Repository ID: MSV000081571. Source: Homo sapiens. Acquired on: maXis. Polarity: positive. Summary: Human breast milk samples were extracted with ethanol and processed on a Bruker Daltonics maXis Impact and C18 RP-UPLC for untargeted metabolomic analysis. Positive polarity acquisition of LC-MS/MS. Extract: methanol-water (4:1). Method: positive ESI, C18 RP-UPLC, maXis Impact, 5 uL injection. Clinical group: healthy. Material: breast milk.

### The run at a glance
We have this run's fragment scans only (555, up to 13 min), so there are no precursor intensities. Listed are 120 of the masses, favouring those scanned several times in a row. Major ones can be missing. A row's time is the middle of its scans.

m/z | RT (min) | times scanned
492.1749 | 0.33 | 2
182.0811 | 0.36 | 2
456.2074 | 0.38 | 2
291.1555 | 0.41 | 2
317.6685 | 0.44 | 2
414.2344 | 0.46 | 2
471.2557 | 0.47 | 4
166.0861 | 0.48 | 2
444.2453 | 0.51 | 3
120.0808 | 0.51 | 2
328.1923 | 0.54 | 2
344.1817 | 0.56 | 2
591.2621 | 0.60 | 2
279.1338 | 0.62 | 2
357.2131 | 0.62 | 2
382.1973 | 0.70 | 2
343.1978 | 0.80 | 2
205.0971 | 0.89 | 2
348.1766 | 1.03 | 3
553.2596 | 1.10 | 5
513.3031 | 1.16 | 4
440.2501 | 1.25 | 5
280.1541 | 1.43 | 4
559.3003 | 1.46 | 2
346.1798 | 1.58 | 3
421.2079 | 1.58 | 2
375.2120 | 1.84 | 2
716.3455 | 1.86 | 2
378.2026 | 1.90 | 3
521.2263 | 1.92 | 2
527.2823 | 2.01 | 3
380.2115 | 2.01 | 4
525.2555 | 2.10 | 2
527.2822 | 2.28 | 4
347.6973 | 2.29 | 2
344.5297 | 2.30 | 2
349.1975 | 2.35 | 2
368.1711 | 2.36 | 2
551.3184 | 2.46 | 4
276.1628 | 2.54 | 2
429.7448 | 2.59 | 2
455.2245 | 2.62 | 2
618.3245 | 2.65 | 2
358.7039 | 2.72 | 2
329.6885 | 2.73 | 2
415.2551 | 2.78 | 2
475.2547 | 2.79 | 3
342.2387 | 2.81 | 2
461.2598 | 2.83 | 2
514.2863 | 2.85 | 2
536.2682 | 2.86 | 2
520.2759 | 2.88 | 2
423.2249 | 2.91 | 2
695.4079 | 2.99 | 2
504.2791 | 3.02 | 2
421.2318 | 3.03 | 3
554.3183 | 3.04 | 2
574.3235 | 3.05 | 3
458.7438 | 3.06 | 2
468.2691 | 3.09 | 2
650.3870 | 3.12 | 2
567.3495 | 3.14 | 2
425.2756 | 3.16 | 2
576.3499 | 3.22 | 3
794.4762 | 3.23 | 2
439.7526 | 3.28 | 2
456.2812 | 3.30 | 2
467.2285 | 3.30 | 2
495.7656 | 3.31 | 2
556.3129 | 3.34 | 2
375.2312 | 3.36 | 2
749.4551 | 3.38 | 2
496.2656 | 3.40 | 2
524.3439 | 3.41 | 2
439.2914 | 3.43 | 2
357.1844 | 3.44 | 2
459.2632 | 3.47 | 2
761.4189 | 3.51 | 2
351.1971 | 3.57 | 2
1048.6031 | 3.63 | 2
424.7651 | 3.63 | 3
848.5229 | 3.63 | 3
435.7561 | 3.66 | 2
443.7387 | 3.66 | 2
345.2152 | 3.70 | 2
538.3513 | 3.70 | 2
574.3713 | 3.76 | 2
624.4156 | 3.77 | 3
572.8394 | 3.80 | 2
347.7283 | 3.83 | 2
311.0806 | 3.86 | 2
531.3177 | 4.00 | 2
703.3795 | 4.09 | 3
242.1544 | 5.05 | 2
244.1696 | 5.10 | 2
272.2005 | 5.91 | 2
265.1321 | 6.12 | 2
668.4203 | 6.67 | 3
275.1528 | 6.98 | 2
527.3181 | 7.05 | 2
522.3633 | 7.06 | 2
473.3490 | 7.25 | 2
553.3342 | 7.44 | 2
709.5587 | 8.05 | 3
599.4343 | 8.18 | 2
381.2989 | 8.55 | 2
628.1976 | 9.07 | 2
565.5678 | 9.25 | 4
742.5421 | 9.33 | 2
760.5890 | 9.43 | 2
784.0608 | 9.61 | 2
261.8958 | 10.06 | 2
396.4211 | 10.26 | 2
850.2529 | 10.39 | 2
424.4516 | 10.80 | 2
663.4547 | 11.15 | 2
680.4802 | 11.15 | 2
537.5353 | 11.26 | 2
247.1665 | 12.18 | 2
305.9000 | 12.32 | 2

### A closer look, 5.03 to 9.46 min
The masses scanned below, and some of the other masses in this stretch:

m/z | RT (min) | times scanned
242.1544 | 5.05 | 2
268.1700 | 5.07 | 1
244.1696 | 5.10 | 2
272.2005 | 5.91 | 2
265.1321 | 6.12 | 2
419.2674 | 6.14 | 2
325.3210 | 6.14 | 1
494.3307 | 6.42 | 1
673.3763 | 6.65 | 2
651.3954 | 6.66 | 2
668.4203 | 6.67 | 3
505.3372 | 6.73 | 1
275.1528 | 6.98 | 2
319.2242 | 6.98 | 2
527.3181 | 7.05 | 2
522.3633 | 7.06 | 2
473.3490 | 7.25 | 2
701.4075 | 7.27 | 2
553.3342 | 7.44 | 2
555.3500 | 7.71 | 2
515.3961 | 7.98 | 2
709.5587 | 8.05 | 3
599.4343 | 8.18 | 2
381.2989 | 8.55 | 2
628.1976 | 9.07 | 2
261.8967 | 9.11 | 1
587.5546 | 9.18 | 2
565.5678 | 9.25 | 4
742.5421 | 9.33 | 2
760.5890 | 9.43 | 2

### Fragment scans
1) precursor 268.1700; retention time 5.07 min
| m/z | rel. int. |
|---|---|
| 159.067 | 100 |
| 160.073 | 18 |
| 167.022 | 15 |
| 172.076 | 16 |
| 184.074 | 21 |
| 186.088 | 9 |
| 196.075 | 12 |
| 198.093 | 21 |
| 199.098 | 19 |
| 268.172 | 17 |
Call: Ion formula probably C18H22NO+. The call may need more than this one scan. (p = 0.66).
Assigned peaks: 159.067 = C10H9NO+•; 172.076 = C11H10NO+; 196.075 = C13H10NO+; 268.172 = C18H22NO+ (precursor)
Chance of each structure for C18H21NO [M+H]+: 2-nona-3,6-dienyl-1H-quinolin-4-one, CCC=CCC=CCCc1cc(=O)c2ccccc2[nH]1, p=23%; none of these, p=77%

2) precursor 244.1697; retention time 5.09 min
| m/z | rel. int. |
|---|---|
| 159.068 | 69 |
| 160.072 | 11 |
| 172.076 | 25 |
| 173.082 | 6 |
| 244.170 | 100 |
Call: [M+H]+ of C16H21NO: HHQ, CCCCCCCc1cc(=O)c2ccccc2[nH]1. (p = 1.00). Likely class: Quinolines and derivatives.
Assigned peaks: 159.068 = C10H9NO+•; 172.076 = C11H10NO+ (piece *CCc1cc(=O)c2ccccc2[nH]1); 244.170 = C16H22NO+ (precursor)
Chance of each structure for C16H21NO [M+H]+: HHQ, CCCCCCCc1cc(=O)c2ccccc2[nH]1, p=100%; none of these, p=0%

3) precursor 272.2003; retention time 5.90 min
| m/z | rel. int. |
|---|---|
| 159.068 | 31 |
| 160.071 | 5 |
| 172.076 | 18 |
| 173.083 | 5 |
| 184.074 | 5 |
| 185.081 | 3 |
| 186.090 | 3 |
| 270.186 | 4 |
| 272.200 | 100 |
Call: Tentatively 2-Nonylquinolin-4(1h)-One, CCCCCCCCCc1cc(=O)c2ccccc2[nH]1 (C18H25NO, [M+H]+). (p = 0.65). Likely class: Quinolines and derivatives.
Assigned peaks: 159.068 = C10H9NO+•; 172.076 = C11H10NO+; 173.083 = C11H11NO+•; 186.090 = C12H12NO+; 272.200 = C18H26NO+ (precursor)
Chance of each structure for C18H25NO [M+H]+: 2-Nonylquinolin-4(1h)-One, CCCCCCCCCc1cc(=O)c2ccccc2[nH]1, p=65%; 3-methyl-2-octyl-1H-quinolin-4-one, CCCCCCCCc1[nH]c2ccccc2c(=O)c1C, p=4%; none of these, p=31%

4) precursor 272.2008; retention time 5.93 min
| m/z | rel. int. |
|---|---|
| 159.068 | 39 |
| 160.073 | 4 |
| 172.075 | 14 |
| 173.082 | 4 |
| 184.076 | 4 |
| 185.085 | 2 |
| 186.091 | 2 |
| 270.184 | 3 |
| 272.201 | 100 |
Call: Ion formula probably C18H26NO+. The call may need more than this one scan. (p = 0.66).
Assigned peaks: 159.068 = C10H9NO+•; 172.075 = C11H10NO+; 186.091 = C12H12NO+; 272.201 = C18H26NO+ (precursor)
Chance of each structure for C18H25NO [M+H]+: 2-Nonylquinolin-4(1h)-One, CCCCCCCCCc1cc(=O)c2ccccc2[nH]1, p=6%; 3-methyl-2-octyl-1H-quinolin-4-one, CCCCCCCCc1[nH]c2ccccc2c(=O)c1C, p=4%; none of these, p=90%

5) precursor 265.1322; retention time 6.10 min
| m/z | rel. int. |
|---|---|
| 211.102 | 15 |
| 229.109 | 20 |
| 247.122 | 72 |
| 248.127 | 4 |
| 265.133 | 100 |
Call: Ion formula probably C17H17N2O+. A better scan would help confirm this. (p = 0.72).
Assigned peaks: 247.122 = C17H15N2+; 265.133 = C17H17N2O+ (precursor)

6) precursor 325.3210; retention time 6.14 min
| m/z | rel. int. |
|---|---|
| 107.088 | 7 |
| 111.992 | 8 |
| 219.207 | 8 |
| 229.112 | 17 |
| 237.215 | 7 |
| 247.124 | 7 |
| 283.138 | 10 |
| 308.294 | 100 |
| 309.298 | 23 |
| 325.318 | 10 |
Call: Likely formula C20H40N2O ([M+H]+, ion C20H41N2O+). (p = 0.86).
Assigned peaks: 308.294 = C20H38NO+; 325.318 = C20H41N2O+ (precursor)

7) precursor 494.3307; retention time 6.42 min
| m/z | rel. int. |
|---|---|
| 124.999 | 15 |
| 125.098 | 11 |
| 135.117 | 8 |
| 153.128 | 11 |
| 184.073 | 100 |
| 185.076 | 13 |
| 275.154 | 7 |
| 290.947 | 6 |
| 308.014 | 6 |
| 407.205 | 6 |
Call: Fragments with one fitting formula: 153.128 C10H17O+, 135.117 C10H15+.

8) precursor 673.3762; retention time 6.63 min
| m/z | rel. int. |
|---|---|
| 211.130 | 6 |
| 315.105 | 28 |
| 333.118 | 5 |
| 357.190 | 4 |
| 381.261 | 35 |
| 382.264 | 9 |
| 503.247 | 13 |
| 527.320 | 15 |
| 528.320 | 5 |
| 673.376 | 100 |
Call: [M+Na]+ of C32H58O13; a weak lead is Rha-Rha-C10-C10, CCCCCCCC(CC(=O)O)OC(=O)CC(CCCCCCC)OC1OC(C)C(O)C(O)C1OC1OC(C)C(O)C(O)C1O or something close to it. (p = 0.66). Likely class: Fatty Acyls.
Assigned peaks: 211.130 = C10H20NaO3+; 315.105 = C12H20NaO8+; 333.118 = C14H21O9+; 381.261 = C20H38NaO5+; 527.320 = C26H48NaO9+; 673.376 = C32H58NaO13+ (precursor)

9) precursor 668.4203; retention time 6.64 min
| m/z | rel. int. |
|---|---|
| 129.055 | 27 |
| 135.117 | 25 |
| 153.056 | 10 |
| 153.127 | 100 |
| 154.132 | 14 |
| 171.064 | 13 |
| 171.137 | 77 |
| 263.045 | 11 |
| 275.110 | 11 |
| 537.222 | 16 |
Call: Elutes with scan 8, and the two masses fit one molecule, C32H58O13, as [M+Na]+ there and [M+NH4]+ here. [M+NH4]+ of C32H58O13; a weak lead is Rha-Rha-C10-C10, CCCCCCCC(CC(=O)O)OC(=O)CC(CCCCCCC)OC1OC(C)C(O)C(O)C1OC1OC(C)C(O)C(O)C1O or something close to it. (p = 0.60). Likely class: Fatty Acyls. This ion alone may not settle the call.
Assigned peaks: 129.055 = C6H9O3+; 135.117 = C10H15+; 153.127 = C10H17O+; 171.064 = C8H11O4+

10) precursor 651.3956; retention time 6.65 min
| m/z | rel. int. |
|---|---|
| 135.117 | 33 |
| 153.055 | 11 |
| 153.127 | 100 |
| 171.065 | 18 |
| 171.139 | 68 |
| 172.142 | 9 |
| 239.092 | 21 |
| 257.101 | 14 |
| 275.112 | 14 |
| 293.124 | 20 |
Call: Elutes with scan 8, and together they fit one molecule, C32H58O13, as [M+Na]+ there and [M+H]+ here. The ion is then C32H59O13+.
Assigned peaks: 135.117 = C10H15+; 153.055 = C8H9O3+; 153.127 = C10H17O+; 171.065 = C8H11O4+; 171.139 = C10H19O2+; 239.092 = C12H15O5+; 257.101 = C12H17O6+; 275.112 = C12H19O7+; 293.124 = C12H21O8+

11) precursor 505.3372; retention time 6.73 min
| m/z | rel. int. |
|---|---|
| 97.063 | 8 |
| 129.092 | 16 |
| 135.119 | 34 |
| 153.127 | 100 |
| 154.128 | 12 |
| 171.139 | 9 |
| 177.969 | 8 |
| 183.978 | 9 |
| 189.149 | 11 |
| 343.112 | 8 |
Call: [M+H]+ of C26H48O9; probably Rha-C10-C10, CCCCCCCC(CC(=O)O)OC(=O)CC(CCCCCCC)OC1OC(C)C(O)C(O)C1O or a near isomer. (p = 0.74). Likely class: Fatty Acyls.
Assigned peaks: 129.092 = C7H13O2+; 153.127 = C10H17O+; 189.149 = C10H21O3+
Chance of each structure for C26H48O9 [M+H]+: Rha-C10-C10, CCCCCCCC(CC(=O)O)OC(=O)CC(CCCCCCC)OC1OC(C)C(O)C(O)C1O, p=34%; CCCCCCCCCCCC(CC(=O)OC(CCC)CC(=O)O)OC1OC(C)C(O)C(O)C1O, p=8%; CCCCCCCCCCCC(CC(=O)O)OC(=O)CC(CCC)OC1OC(C)C(O)C(O)C1O, p=3%; none of these, p=55%

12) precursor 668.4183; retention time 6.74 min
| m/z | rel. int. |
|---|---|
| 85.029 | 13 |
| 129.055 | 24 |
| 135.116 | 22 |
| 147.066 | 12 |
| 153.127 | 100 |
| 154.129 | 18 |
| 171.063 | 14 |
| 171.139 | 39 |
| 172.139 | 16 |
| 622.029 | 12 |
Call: Appears at about the same time as scan 8, and the two masses fit one molecule, C32H58O13, as [M+Na]+ there and [M+NH4]+ here. Without that clue: Fragments with one fitting formula: 129.055 C6H9O3+.

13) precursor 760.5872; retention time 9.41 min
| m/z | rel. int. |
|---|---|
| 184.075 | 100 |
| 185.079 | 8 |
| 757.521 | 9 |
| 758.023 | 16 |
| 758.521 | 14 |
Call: Fragments are those of a phosphatidylcholine. Mass fits PC 34:1, C42H82NO8P, as [M+H]+. Sum composition; the individual chains are not resolved.

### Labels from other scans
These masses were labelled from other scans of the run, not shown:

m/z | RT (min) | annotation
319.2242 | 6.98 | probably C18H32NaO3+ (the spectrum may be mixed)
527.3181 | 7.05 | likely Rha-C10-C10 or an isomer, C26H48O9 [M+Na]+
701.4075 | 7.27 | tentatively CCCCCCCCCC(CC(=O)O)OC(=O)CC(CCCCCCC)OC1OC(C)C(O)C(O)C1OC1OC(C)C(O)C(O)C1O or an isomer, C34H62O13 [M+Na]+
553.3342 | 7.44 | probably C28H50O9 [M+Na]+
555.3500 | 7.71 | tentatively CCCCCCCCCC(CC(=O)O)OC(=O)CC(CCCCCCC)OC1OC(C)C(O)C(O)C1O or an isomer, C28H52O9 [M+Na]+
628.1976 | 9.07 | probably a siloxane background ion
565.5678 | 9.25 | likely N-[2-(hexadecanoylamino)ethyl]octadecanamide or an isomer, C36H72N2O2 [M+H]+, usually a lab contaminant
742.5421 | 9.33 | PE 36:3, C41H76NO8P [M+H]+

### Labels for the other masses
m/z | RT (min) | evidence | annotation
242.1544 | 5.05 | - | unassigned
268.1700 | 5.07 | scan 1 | tentatively C18H22NO+
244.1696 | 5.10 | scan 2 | HHQ, C16H21NO [M+H]+
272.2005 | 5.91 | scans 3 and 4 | tentatively 2-Nonylquinolin-4(1h)-One, C18H25NO [M+H]+
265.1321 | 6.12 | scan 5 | tentatively C17H17N2O+
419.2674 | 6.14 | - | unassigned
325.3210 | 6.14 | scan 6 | probably C20H40N2O [M+H]+
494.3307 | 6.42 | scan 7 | unassigned
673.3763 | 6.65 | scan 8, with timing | probably [M+Na]+ of the molecule that gives 668.4203 (tentatively Rha-Rha-C10-C10 or an isomer)
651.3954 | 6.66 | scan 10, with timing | probably [M+H]+ of the molecule that gives 668.4203 (tentatively Rha-Rha-C10-C10 or an isomer)
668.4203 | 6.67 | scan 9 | tentatively Rha-Rha-C10-C10 or an isomer, C32H58O13 [M+NH4]+
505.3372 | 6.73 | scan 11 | likely Rha-C10-C10 or an isomer, C26H48O9 [M+H]+
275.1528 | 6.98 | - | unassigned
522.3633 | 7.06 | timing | probably [M+NH4]+ of the molecule that gives 527.3181 (likely Rha-C10-C10 or an isomer)
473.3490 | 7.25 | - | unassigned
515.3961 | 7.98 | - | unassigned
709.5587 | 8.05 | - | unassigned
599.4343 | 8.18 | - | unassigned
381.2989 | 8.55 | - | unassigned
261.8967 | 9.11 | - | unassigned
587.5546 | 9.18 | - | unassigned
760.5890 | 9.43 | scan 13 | PC 34:1, C42H82NO8P [M+H]+

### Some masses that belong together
- At 6.67 min, 3 masses probably come from one molecule, tentatively Rha-Rha-C10-C10 or an isomer (C32H58O13): 668.4203 [M+NH4]+, 651.3954 [M+H]+ and 673.3763 [M+Na]+.
- At 7.05 min, 2 masses probably come from one molecule, likely Rha-C10-C10 or an isomer (C26H48O9): 527.3181 [M+Na]+ and 522.3633 [M+NH4]+.